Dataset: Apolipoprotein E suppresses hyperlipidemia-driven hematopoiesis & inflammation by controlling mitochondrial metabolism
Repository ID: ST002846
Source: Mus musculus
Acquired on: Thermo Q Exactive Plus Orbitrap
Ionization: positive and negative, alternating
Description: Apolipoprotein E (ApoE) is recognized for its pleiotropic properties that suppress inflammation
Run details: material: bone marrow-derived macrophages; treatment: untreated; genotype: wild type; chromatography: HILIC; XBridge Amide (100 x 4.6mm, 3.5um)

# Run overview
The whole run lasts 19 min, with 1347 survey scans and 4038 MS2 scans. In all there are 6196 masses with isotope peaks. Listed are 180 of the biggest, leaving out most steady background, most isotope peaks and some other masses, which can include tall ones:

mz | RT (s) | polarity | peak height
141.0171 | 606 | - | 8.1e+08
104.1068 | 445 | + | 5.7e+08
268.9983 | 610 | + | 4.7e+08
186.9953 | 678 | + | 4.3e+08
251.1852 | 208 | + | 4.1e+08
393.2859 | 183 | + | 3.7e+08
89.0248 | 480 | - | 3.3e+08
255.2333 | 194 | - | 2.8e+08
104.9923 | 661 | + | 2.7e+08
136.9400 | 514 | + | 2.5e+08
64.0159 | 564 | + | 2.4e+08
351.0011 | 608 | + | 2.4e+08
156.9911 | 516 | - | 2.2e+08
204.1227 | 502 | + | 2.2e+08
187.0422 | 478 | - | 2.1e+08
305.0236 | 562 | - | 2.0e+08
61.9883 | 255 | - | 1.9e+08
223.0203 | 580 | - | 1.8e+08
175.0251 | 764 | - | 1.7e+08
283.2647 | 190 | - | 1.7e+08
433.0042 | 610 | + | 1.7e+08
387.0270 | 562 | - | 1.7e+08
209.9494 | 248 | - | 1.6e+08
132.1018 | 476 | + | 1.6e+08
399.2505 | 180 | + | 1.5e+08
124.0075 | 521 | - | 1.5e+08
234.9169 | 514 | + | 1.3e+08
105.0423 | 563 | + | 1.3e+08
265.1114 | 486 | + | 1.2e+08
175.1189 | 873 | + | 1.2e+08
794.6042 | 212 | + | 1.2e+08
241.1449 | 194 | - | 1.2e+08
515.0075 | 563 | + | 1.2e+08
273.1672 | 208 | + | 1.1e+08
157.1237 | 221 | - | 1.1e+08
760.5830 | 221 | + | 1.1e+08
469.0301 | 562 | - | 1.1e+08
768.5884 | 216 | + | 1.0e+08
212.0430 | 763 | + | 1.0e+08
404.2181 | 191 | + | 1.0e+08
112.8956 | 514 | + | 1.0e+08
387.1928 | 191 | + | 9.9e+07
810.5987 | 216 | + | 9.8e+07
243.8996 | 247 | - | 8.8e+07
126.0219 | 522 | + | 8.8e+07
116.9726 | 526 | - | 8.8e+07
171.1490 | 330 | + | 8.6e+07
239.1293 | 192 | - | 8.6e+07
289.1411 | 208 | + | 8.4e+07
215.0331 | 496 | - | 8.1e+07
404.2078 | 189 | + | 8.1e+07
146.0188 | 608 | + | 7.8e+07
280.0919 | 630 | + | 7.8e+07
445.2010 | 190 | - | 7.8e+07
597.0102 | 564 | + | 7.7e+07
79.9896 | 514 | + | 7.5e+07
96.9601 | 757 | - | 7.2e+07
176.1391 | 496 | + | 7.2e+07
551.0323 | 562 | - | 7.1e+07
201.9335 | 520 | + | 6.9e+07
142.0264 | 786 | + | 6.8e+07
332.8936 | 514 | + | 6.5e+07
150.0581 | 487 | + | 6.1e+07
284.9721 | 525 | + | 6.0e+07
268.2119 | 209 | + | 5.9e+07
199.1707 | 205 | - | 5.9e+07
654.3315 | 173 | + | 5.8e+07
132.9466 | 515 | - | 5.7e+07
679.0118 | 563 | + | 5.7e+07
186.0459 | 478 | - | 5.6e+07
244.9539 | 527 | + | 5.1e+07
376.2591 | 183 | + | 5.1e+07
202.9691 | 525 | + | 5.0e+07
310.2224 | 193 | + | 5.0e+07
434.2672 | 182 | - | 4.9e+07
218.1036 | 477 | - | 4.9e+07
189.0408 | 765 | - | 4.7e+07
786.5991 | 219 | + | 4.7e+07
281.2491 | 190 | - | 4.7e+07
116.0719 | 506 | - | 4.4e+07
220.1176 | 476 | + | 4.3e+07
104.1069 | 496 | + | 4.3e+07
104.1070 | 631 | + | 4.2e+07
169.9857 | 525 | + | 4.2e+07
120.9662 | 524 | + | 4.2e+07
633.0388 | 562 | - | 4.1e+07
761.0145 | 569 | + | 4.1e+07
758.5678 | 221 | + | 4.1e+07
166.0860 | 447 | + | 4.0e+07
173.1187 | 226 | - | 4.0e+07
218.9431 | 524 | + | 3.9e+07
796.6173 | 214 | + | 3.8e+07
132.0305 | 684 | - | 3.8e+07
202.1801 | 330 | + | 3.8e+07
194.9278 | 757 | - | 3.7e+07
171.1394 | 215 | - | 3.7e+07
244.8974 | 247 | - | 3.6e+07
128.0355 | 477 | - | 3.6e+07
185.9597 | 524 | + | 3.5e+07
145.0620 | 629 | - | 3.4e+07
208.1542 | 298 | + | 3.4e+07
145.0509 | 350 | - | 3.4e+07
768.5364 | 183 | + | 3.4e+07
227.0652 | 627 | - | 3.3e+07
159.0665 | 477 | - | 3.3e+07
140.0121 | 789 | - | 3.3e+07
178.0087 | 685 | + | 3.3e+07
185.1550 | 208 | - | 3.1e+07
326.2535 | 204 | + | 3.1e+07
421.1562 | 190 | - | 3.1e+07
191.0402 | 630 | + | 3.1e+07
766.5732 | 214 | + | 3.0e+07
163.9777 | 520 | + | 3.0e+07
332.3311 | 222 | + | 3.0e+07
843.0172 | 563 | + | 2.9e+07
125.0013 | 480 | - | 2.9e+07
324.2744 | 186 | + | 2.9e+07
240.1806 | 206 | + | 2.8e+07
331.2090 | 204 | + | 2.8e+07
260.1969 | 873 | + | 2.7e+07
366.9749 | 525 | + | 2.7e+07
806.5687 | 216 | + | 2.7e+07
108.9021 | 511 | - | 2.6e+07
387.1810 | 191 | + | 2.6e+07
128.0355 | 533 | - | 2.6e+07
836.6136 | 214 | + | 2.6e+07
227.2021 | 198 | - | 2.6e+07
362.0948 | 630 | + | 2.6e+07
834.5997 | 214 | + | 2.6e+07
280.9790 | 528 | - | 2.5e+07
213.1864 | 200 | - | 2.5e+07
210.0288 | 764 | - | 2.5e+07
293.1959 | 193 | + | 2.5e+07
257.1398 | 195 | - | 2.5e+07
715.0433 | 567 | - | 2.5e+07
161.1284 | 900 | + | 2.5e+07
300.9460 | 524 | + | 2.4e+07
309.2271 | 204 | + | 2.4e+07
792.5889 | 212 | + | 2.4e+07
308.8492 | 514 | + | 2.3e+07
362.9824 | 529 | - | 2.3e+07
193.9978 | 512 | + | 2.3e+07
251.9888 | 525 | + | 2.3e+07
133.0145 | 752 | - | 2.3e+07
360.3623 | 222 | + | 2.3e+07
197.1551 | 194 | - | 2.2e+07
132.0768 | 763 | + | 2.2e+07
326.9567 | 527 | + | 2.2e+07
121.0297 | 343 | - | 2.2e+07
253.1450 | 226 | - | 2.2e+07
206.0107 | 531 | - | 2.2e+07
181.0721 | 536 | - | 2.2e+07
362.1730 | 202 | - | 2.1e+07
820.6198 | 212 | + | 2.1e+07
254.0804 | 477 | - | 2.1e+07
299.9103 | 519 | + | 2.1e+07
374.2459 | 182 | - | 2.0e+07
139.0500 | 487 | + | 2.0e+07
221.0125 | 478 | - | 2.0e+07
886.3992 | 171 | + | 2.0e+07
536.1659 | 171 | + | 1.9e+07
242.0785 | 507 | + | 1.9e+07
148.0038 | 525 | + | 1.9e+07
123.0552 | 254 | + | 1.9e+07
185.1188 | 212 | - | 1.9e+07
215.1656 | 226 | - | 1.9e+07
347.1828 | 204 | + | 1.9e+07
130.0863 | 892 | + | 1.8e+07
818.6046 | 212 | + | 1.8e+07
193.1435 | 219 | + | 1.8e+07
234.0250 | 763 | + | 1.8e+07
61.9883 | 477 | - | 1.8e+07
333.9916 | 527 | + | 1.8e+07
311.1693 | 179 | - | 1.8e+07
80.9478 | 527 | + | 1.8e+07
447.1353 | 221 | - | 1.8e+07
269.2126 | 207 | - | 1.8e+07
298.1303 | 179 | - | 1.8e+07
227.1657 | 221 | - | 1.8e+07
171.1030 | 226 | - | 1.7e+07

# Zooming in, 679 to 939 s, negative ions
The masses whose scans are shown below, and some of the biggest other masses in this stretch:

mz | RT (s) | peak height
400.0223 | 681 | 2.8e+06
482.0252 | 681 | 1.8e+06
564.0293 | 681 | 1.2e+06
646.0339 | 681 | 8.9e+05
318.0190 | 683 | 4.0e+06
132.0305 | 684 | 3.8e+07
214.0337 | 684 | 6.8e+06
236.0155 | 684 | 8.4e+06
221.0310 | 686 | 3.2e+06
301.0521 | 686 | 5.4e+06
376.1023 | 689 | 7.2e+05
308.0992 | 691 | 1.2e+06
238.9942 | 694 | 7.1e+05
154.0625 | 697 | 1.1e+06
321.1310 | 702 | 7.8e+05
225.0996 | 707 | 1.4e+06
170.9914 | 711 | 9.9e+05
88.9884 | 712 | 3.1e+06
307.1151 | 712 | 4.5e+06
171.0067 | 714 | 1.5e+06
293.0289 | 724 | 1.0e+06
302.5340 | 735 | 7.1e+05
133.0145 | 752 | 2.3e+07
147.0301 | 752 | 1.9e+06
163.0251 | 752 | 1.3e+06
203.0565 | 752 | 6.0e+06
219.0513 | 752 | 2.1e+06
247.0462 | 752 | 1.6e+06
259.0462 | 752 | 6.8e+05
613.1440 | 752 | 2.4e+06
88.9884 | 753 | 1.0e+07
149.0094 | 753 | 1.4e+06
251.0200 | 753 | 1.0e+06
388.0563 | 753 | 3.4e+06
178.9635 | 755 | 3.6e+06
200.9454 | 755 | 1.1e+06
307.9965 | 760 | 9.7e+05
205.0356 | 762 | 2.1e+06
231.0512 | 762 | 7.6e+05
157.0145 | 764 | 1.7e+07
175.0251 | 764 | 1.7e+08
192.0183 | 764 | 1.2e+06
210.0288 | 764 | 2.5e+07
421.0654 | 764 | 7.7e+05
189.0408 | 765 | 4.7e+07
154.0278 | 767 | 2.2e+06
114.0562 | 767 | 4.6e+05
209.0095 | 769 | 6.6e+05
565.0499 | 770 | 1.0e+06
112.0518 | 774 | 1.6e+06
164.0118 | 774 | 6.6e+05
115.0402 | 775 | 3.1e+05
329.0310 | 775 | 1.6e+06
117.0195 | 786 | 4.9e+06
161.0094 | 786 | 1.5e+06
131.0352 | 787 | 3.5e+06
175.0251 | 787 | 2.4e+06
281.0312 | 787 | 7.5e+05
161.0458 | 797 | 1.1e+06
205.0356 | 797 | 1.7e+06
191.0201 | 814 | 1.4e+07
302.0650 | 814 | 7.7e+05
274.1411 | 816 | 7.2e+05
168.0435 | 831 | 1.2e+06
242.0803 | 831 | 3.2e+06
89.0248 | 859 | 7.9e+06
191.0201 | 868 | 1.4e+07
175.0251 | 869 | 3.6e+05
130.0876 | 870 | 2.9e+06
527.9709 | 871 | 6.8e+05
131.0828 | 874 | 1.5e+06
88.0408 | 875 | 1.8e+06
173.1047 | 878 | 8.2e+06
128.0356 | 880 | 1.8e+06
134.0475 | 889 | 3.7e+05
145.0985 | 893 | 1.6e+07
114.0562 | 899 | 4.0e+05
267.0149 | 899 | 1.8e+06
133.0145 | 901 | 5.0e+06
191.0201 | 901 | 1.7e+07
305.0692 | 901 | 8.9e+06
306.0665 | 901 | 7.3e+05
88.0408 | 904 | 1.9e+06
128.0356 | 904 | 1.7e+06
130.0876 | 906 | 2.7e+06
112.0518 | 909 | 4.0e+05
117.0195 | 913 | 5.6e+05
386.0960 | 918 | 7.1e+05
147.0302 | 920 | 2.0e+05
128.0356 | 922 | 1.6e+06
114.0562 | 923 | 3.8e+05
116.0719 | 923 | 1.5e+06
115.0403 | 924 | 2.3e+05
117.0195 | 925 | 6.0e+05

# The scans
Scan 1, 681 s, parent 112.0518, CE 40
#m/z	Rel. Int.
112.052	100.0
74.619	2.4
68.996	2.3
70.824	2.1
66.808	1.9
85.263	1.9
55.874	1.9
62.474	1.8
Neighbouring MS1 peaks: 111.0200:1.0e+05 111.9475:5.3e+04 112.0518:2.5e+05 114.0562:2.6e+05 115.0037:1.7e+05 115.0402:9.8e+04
Tentative composition C4H6N3O-. This scan alone may not settle the call.

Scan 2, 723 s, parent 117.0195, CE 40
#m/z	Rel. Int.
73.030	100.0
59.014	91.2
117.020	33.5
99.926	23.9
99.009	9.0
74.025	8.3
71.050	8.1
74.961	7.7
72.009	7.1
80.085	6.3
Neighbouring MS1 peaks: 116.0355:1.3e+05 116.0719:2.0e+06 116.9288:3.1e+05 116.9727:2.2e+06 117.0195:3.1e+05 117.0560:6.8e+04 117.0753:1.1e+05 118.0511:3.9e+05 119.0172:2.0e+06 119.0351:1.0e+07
The ion is C4H5O4-.
Assigned peaks: 59.014 C2H3O2- (loss of C2H2O2); 73.030 C3H5O2- (loss of CO2); 99.009 C4H3O3- (loss of H2O); 117.020 C4H5O4- precursor

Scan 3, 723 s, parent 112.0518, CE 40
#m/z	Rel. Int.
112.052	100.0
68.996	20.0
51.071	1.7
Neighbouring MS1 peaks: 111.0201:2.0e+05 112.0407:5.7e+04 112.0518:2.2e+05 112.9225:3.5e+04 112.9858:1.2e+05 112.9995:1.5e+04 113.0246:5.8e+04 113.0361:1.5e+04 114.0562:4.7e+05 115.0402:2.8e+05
The ion is C4H6N3O-. This scan alone may not settle the call.

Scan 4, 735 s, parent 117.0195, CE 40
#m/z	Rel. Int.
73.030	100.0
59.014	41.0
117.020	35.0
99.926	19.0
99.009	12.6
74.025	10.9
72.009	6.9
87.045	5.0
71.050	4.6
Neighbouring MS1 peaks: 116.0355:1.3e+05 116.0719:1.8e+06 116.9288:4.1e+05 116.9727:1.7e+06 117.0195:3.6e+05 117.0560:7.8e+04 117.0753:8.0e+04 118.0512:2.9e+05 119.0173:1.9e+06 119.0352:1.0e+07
The ion is C4H5O4-.
Assigned peaks: 59.014 C2H3O2- (loss of C2H2O2); 73.030 C3H5O2- (loss of CO2); 99.009 C4H3O3- (loss of H2O); 117.020 C4H5O4- precursor

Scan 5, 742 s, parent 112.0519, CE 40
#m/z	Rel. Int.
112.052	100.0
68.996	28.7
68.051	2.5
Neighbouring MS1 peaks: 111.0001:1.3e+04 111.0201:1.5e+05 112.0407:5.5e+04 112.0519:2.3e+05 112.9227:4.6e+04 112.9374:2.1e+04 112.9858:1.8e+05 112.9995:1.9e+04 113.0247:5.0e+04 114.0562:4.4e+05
C4H6N3O-; most likely C4H7N3O as [M-H]-. No structure assigned.

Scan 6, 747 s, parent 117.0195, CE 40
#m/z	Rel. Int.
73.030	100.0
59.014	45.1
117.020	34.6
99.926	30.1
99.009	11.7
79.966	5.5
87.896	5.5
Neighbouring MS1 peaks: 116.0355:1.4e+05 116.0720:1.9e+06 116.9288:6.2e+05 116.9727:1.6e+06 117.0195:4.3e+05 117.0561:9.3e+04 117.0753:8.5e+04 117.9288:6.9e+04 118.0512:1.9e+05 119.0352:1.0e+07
The ion is C4H5O4-.
Assigned peaks: 59.014 C2H3O2- (loss of C2H2O2); 73.030 C3H5O2- (loss of CO2); 99.009 C4H3O3- (loss of H2O); 117.020 C4H5O4- precursor

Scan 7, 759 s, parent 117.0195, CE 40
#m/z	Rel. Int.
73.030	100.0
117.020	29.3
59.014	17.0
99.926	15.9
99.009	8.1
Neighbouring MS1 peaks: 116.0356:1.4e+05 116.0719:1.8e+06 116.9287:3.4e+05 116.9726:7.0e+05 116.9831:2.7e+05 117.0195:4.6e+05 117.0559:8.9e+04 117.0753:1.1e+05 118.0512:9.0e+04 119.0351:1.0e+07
The ion is C4H5O4-.
Assigned peaks: 59.014 C2H3O2- (loss of C2H2O2); 73.030 C3H5O2- (loss of CO2); 99.009 C4H3O3- (loss of H2O); 117.020 C4H5O4- precursor

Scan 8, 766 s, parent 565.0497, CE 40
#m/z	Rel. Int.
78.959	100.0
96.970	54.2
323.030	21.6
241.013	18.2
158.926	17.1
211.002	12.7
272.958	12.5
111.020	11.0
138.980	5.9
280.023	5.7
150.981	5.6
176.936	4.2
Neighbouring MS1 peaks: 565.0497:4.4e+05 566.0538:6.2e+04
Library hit: Uridine diphosphate glucose; C15H24N2O17P2; [M-H]-; O=c1nc(O)ccn1C1OC(COP(=O)(O)OP(=O)(O)OC2OC(CO)C(O)C(O)C2O)C(O)C1O. Regioisomers cannot be ruled out by MS2. Class: Nucleosides, nucleotides, and analogues > Pyrimidine nucleotides.
Assigned peaks: 78.959 O3P-; 96.970 H2O4P-; 111.020 C4H3N2O2-; 138.980 C2H4O5P-; 150.981 C3H4O5P-; 211.002 C5H8O7P-; 241.013 C6H10O8P-; 280.023 C8H11NO8P-

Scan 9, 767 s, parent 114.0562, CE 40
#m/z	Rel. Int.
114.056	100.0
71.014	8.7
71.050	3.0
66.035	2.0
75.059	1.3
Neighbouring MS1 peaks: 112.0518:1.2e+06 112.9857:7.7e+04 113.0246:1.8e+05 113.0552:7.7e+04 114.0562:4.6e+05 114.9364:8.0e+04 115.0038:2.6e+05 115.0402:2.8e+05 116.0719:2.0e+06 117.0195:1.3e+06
C5H8NO2-; most likely C5H9NO2 as [M-H]-. No structure assigned.
Assigned peaks: 66.035 C4H4N- (loss of CH4O2); 71.014 C3H3O2- (loss of C2H5N); 71.050 C4H7O- (loss of HNCO); 114.056 C5H8NO2- precursor
Possible structures for C5H9NO2 [M-H]- (probability): 0.10 3-aminocyclobutane-1-carboxylic acid, NC1CC(C(=O)O)C1; 0.05 4-methylazetidine-2-carboxylic acid, CC1CC(C(=O)O)N1; 0.85 none of these

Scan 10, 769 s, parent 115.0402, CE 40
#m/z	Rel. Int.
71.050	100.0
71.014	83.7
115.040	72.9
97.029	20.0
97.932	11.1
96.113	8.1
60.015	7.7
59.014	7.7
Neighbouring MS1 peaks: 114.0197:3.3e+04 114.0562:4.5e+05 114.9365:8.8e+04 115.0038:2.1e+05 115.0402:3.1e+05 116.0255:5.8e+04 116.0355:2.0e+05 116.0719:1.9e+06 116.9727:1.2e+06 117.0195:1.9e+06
C5H7O3-; most likely C5H8O3 as [M-H]-. No structure assigned.
Assigned peaks: 59.014 C2H3O2- (loss of C3H4O); 71.014 C3H3O2- (loss of C2H4O); 71.050 C4H7O- (loss of CO2); 97.029 C5H5O2- (loss of H2O); 115.040 C5H7O3- precursor
Possible structures for C5H8O3 [M-H]- (probability): 0.27 5-oxopentanoate, O=CCCCC(=O)O; 0.73 none of these

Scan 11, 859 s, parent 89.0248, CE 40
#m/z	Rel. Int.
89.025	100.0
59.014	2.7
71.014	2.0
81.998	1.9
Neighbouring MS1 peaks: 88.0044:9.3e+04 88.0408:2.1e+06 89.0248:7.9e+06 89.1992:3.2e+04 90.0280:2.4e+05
C3H5O3-; most likely C3H6O3 as [M-H]-. No structure assigned.
Assigned peaks: 59.014 C2H3O2- (loss of CH2O); 71.014 C3H3O2- (loss of H2O); 89.025 C3H5O3- precursor
Possible structures for C3H6O3 [M-H]- (probability): 0.34 Glyceraldehyde, O=CC(O)CO; 0.12 3-(hydroxymethyl)oxiran-2-ol, OCC1OC1O; 0.12 2-(hydroxymethyl)oxiran-2-ol, OCC1(O)CO1; 0.42 none of these

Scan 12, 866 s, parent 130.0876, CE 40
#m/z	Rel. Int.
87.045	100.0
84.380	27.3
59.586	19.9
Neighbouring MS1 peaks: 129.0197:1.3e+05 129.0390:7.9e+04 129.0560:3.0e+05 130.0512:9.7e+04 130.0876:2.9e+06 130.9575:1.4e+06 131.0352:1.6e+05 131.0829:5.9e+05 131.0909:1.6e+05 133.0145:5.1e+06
C6H12NO2-; most likely C6H13NO2 as [M-H]-. No structure assigned. This scan alone may not settle the call.
Assigned peaks: 87.045 C4H7O2- (loss of C2H5N)

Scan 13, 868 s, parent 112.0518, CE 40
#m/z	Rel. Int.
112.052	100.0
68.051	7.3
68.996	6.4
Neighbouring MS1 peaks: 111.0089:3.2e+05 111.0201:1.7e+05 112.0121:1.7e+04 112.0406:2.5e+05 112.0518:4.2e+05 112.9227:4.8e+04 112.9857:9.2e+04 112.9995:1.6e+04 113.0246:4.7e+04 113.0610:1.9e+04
C4H6N3O-; most likely C4H7N3O as [M-H]-. No structure assigned.

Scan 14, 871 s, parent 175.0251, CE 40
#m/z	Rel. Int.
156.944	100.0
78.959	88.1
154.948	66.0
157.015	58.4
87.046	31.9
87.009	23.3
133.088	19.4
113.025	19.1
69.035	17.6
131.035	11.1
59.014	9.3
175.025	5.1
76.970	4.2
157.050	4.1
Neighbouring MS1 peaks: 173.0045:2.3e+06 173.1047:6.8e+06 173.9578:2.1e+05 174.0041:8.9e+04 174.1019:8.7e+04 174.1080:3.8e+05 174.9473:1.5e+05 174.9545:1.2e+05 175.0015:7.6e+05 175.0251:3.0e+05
The ion is C6H7O6-. Some main peaks are unassigned, so the spectrum may be mixed. The spectrum may be mixed.

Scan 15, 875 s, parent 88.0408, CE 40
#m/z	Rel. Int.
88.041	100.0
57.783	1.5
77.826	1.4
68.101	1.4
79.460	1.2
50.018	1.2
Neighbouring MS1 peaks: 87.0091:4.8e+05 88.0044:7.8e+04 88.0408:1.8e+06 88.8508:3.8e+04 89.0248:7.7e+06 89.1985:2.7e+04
The ion is C3H6NO2-. This scan alone may not settle the call.

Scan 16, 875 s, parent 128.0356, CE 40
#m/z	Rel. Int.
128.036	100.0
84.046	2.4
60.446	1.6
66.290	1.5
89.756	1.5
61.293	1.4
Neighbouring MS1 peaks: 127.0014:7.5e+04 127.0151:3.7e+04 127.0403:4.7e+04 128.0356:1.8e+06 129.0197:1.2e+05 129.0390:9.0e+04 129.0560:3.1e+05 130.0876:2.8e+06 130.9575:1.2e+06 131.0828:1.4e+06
The ion is C5H6NO3-. This scan alone may not settle the call.

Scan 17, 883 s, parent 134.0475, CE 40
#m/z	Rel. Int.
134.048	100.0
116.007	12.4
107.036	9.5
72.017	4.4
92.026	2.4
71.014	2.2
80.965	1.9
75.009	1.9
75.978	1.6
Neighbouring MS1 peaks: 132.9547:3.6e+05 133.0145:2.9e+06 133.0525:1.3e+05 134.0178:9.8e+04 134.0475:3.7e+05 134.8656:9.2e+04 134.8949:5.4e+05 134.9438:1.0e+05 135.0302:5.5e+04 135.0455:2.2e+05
The ion is C5H4N5-.

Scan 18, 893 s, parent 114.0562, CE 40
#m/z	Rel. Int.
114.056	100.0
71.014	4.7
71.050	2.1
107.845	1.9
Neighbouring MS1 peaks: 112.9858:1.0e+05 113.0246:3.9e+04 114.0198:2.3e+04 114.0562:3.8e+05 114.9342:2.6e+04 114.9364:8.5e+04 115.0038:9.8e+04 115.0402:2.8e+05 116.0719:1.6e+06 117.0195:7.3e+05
C5H8NO2-; most likely C5H9NO2 as [M-H]-. No structure assigned.
Assigned peaks: 71.014 C3H3O2- (loss of C2H5N); 71.050 C4H7O- (loss of HNCO); 114.056 C5H8NO2- precursor

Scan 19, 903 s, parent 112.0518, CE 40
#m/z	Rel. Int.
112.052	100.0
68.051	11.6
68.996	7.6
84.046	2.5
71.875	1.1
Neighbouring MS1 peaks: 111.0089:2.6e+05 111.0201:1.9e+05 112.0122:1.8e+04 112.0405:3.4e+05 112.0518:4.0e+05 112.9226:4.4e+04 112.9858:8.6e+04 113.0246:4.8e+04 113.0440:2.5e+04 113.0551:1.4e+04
C4H6N3O-; most likely C4H7N3O as [M-H]-. No structure assigned.

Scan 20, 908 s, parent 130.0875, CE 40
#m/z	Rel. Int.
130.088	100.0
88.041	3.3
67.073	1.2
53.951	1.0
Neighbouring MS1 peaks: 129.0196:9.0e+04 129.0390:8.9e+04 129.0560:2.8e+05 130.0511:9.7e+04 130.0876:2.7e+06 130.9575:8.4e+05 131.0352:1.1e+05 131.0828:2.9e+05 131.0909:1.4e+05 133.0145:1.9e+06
C6H12NO2-; most likely C6H13NO2 as [M-H]-. No structure assigned.
Assigned peaks: 88.041 C3H6NO2- (loss of C3H6); 130.088 C6H12NO2- precursor

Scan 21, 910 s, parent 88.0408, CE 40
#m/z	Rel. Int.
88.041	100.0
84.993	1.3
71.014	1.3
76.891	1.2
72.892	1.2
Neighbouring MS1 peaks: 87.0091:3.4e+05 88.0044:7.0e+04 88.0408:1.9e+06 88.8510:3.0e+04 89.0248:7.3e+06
C3H6NO2-; most likely C3H7NO2 as [M-H]-. No structure assigned.

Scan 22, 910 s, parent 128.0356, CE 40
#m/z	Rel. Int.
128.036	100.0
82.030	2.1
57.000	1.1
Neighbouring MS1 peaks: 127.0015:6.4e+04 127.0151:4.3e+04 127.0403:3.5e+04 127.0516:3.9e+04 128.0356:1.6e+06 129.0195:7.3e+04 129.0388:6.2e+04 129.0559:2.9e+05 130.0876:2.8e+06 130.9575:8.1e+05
The ion is C5H6NO3-. This scan alone may not settle the call.
Assigned peaks: 82.030 C4H4NO- (loss of CH2O2); 128.036 C5H6NO3- precursor

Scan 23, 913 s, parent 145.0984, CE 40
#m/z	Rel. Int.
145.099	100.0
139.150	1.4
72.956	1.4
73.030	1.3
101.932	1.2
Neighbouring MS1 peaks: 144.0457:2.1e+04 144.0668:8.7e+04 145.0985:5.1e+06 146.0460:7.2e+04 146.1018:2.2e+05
C6H13N2O2-; most likely C6H14N2O2 as [M-H]-. No structure assigned.

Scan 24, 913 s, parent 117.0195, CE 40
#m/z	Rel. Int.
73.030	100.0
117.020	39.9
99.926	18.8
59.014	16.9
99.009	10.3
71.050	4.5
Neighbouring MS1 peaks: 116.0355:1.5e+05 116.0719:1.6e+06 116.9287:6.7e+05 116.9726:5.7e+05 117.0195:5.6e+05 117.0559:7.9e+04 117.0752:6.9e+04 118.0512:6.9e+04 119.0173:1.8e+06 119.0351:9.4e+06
The ion is C4H5O4-.
Assigned peaks: 59.014 C2H3O2- (loss of C2H2O2); 73.030 C3H5O2- (loss of CO2); 99.009 C4H3O3- (loss of H2O); 117.020 C4H5O4- precursor

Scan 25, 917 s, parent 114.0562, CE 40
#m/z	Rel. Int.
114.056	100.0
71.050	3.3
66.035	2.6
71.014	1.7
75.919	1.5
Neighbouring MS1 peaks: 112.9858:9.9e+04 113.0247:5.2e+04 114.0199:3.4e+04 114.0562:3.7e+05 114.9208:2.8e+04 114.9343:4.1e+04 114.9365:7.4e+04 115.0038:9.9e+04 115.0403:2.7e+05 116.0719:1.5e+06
C5H8NO2-; most likely C5H9NO2 as [M-H]-. No structure assigned.
Assigned peaks: 66.035 C4H4N- (loss of CH4O2); 71.014 C3H3O2- (loss of C2H5N); 71.050 C4H7O- (loss of HNCO); 114.056 C5H8NO2- precursor

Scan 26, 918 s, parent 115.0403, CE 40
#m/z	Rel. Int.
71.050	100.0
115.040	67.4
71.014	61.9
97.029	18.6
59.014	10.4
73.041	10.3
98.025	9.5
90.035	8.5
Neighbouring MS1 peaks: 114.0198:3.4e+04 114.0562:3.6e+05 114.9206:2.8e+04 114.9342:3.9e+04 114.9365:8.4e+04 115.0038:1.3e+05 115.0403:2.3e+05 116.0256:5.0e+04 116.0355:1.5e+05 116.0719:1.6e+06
C5H7O3-; most likely C5H8O3 as [M-H]-. No structure assigned.
Assigned peaks: 59.014 C2H3O2- (loss of C3H4O); 71.014 C3H3O2- (loss of C2H4O); 71.050 C4H7O- (loss of CO2); 97.029 C5H5O2- (loss of H2O); 115.040 C5H7O3- precursor
Possible structures for C5H8O3 [M-H]- (probability): 0.27 5-oxopentanoate, O=CCCCC(=O)O; 0.73 none of these

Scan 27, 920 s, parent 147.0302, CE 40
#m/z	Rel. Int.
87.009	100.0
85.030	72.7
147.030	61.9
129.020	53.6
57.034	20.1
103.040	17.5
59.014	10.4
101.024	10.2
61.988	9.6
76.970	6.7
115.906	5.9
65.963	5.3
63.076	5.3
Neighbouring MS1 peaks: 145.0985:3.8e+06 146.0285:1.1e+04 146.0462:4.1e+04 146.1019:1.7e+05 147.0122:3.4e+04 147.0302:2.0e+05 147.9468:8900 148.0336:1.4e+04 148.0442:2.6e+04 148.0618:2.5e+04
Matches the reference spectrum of Citramalic acid. Formula C5H8O5, ion [M-H]-, structure CC(O)(CC(=O)O)C(=O)O. Class: Lipids and lipid-like molecules > Fatty Acyls.
Assigned peaks: 57.034 C3H5O- (loss of C2H2O4); 59.014 C2H3O2- acetate or sugar cross-ring ion; 85.030 C4H5O2- (loss of CH2O3); 87.009 C3H3O3- (loss of C2H4O2); 101.024 C4H5O3- (loss of CH2O2); 103.040 C4H7O3- (loss of CO2); 129.020 C5H5O4- (loss of H2O); 147.030 C5H7O5- precursor

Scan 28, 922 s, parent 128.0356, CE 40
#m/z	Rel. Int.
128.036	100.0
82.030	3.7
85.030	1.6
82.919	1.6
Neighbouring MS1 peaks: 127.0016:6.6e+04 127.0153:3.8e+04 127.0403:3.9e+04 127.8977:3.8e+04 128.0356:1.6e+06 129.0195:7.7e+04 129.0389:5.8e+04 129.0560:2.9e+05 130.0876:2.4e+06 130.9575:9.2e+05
The ion is C5H6NO3-.
Assigned peaks: 82.030 C4H4NO- (loss of CH2O2); 85.030 C4H5O2- (loss of HNCO); 128.036 C5H6NO3- precursor

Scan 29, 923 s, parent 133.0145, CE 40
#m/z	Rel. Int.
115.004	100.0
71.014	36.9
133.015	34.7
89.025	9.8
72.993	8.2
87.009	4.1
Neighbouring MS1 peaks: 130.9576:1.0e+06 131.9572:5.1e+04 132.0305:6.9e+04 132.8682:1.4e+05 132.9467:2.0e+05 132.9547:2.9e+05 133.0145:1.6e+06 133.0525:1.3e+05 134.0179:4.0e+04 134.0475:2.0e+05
[M-H]- of Malic acid (C4H6O5); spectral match. O=C(O)CC(O)C(=O)O. Belongs to Hydroxy acids and derivatives.
Assigned peaks: 71.014 C3H3O2- (loss of CH2O3); 72.993 C2HO3- (loss of C2H4O2); 87.009 C3H3O3- (loss of CH2O2); 89.025 C3H5O3- (loss of CO2); 115.004 C4H3O4- (loss of H2O); 133.015 C4H5O5- precursor

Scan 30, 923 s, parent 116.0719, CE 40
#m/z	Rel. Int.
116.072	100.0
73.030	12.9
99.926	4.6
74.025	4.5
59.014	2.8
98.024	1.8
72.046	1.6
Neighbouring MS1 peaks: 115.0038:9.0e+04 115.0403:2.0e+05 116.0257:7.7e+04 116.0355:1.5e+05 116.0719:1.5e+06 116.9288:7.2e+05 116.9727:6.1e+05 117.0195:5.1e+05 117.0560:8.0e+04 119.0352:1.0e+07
The ion is C5H10NO2-. Class: Carboxylic acids and derivatives.
Assigned peaks: 59.014 C2H3O2- (loss of C3H7N); 72.046 C3H6NO- (loss of C2H4O); 73.030 C3H5O2- (loss of C2H5N); 74.025 C2H4NO2- (loss of C3H6); 116.072 C5H10NO2- precursor

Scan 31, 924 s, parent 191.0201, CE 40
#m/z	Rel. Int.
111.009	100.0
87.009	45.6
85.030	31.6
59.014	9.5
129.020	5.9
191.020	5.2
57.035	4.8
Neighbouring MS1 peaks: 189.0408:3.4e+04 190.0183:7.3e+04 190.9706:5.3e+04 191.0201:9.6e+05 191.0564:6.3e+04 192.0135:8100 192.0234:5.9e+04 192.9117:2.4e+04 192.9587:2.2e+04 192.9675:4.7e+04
[M-H]- of Citric acid (C6H8O7); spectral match. O=C(O)CC(O)(CC(=O)O)C(=O)O. Class: Carboxylic acids and derivatives.
Assigned peaks: 57.035 C3H5O- (loss of C3H2O6); 59.014 C2H3O2- acetate or sugar cross-ring ion; 85.030 C4H5O2- (loss of C2H2O5); 87.009 C3H3O3- (loss of C3H4O4); 111.009 C5H3O3- (loss of CH4O4); 129.020 C5H5O4- (loss of CH2O3); 191.020 C6H7O7- precursor

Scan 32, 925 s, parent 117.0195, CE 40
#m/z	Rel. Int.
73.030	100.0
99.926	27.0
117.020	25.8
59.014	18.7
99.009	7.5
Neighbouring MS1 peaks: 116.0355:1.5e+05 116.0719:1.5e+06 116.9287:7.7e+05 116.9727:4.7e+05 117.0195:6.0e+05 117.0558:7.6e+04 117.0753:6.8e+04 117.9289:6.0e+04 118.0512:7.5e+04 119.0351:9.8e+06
The ion is C4H5O4-.
Assigned peaks: 59.014 C2H3O2- (loss of C2H2O2); 73.030 C3H5O2- (loss of CO2); 99.009 C4H3O3- (loss of H2O); 117.020 C4H5O4- precursor

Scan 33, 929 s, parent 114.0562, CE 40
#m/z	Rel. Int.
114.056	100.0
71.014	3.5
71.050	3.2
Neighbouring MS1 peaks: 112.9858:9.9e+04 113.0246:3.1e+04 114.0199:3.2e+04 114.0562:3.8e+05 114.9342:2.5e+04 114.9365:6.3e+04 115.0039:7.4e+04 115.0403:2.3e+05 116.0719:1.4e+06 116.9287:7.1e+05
C5H8NO2-; most likely C5H9NO2 as [M-H]-. No structure assigned.
Assigned peaks: 71.014 C3H3O2- (loss of C2H5N); 71.050 C4H7O- (loss of HNCO); 114.056 C5H8NO2- precursor

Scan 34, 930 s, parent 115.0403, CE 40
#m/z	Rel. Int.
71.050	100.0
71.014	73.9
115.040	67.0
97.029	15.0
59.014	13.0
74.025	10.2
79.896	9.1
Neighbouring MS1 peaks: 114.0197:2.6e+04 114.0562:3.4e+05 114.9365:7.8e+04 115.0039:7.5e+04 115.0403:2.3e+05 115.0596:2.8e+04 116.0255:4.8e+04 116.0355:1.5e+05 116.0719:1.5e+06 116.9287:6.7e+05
C5H7O3-; most likely C5H8O3 as [M-H]-. No structure assigned.
Assigned peaks: 59.014 C2H3O2- (loss of C3H4O); 71.014 C3H3O2- (loss of C2H4O); 71.050 C4H7O- (loss of CO2); 97.029 C5H5O2- (loss of H2O); 115.040 C5H7O3- precursor
Possible structures for C5H8O3 [M-H]- (probability): 0.28 5-oxopentanoate, O=CCCCC(=O)O; 0.72 none of these

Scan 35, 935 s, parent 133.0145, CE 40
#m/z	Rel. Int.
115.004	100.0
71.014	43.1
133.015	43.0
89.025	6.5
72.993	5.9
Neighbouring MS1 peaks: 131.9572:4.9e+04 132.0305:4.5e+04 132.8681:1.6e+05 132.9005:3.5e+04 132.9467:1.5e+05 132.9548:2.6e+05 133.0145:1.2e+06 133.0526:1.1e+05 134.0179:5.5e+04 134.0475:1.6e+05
Malic acid, C4H6O5, [M-H]-, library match (level 2). SMILES O=C(O)CC(O)C(=O)O. Belongs to Organic acids and derivatives / Hydroxy acids and derivatives.
Assigned peaks: 71.014 C3H3O2- (loss of CH2O3); 72.993 C2HO3- (loss of C2H4O2); 89.025 C3H5O3- (loss of CO2); 115.004 C4H3O4- (loss of H2O); 133.015 C4H5O5- precursor

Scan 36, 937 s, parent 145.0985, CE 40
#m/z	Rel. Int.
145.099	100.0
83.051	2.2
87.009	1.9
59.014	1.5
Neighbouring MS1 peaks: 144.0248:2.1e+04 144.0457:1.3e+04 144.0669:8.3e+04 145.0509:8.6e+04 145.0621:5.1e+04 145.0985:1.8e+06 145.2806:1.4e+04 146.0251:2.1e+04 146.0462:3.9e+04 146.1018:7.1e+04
The ion is C6H13N2O2-.
Assigned peaks: 59.014 C2H3O2- (loss of C4H10N2); 83.051 C5H7O- (loss of CH6N2O); 145.099 C6H13N2O2- precursor

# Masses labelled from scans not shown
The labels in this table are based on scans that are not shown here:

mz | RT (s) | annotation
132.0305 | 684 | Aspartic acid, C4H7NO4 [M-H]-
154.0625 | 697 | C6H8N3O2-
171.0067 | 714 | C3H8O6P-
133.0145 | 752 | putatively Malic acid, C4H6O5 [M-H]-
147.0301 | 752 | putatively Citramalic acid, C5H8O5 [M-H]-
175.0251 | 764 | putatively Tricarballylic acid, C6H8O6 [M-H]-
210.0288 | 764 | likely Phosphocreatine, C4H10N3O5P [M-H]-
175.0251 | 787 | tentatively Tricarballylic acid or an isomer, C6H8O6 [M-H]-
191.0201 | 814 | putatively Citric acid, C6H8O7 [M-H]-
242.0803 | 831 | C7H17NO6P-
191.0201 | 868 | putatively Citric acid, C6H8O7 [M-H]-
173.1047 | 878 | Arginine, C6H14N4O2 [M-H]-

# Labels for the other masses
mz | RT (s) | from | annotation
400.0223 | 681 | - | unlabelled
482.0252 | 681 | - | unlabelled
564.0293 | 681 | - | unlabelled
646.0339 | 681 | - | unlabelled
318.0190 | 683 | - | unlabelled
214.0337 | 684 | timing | probably [M-H+CH3COONa]- of the molecule that gives 132.0305 (Aspartic acid)
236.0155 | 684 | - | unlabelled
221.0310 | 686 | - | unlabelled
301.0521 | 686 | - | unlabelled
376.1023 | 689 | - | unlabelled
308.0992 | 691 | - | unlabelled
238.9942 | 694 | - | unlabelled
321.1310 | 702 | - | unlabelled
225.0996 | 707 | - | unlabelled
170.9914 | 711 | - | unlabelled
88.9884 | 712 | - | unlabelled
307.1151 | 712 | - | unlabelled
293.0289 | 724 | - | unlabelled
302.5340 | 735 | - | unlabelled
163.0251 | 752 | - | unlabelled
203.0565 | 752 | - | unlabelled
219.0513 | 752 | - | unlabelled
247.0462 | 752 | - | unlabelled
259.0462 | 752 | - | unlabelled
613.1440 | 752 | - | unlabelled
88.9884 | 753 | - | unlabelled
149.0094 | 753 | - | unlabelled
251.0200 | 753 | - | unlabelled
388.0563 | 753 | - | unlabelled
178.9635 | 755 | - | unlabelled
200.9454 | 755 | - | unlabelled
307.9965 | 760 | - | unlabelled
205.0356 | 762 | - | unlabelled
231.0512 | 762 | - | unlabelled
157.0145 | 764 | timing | probably [M-H-H2O]- of the molecule that gives 175.0251 (putatively Tricarballylic acid)
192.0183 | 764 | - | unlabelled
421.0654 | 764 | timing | probably [2M-H]- of the molecule that gives 210.0288 (likely Phosphocreatine)
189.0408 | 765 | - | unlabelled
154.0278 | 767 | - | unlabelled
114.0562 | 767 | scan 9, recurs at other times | probably C5H9NO2 [M-H]- (perhaps background, or a peak's tail)
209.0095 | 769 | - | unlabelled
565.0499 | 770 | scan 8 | putatively Uridine diphosphate glucose or an isomer, C15H24N2O17P2 [M-H]-
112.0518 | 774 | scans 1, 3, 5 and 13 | probably C4H7N3O [M-H]-
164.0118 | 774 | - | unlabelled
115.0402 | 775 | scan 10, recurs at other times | probably C5H8O3 [M-H]- (perhaps background, or a peak's tail)
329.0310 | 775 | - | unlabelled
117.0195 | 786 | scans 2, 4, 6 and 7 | C4H5O4-
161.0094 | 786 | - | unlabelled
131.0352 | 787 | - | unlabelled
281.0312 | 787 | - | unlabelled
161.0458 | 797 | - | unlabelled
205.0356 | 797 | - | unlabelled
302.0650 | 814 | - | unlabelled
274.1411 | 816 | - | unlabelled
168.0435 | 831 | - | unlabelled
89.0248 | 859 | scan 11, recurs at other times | probably C3H6O3 [M-H]- (perhaps background, or a peak's tail)
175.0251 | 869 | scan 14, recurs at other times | probably C6H7O6- (the spectrum may be mixed) (perhaps background, or a peak's tail)
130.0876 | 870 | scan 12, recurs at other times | probably C6H13NO2 [M-H]- (perhaps background, or a peak's tail)
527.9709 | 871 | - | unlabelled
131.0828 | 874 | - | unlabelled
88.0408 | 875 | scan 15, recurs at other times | probably C3H6NO2- (perhaps background, or a peak's tail)
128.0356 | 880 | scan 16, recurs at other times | probably C5H6NO3- (perhaps background, or a peak's tail)
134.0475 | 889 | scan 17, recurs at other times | probably C5H4N5- (perhaps background, or a peak's tail)
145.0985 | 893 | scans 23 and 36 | probably C6H14N2O2 [M-H]-
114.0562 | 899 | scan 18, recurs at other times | probably C5H9NO2 [M-H]- (perhaps background, or a peak's tail)
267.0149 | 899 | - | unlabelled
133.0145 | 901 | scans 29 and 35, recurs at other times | putatively Malic acid, C4H6O5 [M-H]- (perhaps background, or a peak's tail)
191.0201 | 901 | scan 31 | putatively Citric acid, C6H8O7 [M-H]-
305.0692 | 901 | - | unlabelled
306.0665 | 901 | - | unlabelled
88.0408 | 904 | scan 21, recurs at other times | probably C3H7NO2 [M-H]- (perhaps background, or a peak's tail)
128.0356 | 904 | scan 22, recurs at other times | probably C5H6NO3- (perhaps background, or a peak's tail)
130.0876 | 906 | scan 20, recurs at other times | probably C6H13NO2 [M-H]- (perhaps background, or a peak's tail)
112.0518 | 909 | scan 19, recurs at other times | probably C4H7N3O [M-H]- (perhaps background, or a peak's tail)
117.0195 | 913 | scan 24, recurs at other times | C4H5O4- (perhaps background, or a peak's tail)
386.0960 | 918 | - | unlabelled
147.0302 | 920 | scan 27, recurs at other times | putatively Citramalic acid, C5H8O5 [M-H]- (perhaps background, or a peak's tail)
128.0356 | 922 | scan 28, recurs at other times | C5H6NO3- (perhaps background, or a peak's tail)
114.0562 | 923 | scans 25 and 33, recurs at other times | probably C5H9NO2 [M-H]- (perhaps background, or a peak's tail)
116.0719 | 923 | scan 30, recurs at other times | C5H10NO2- (perhaps background, or a peak's tail)
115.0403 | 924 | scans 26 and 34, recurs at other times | probably C5H8O3 [M-H]- (perhaps background, or a peak's tail)
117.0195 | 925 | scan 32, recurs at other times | C4H5O4- (perhaps background, or a peak's tail)

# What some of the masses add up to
- At 684 s, 2 masses probably come from one molecule, Aspartic acid (C4H7NO4): 132.0305 [M-H]- and 214.0337 [M-H+CH3COONa]-.
- At 764 s, 2 masses probably come from one molecule, putatively Tricarballylic acid (C6H8O6): 175.0251 [M-H]- and 157.0145 [M-H-H2O]-.
- At 764 s, 2 masses probably come from one molecule, likely Phosphocreatine (C4H10N3O5P): 210.0288 [M-H]- and 421.0654 [2M-H]-.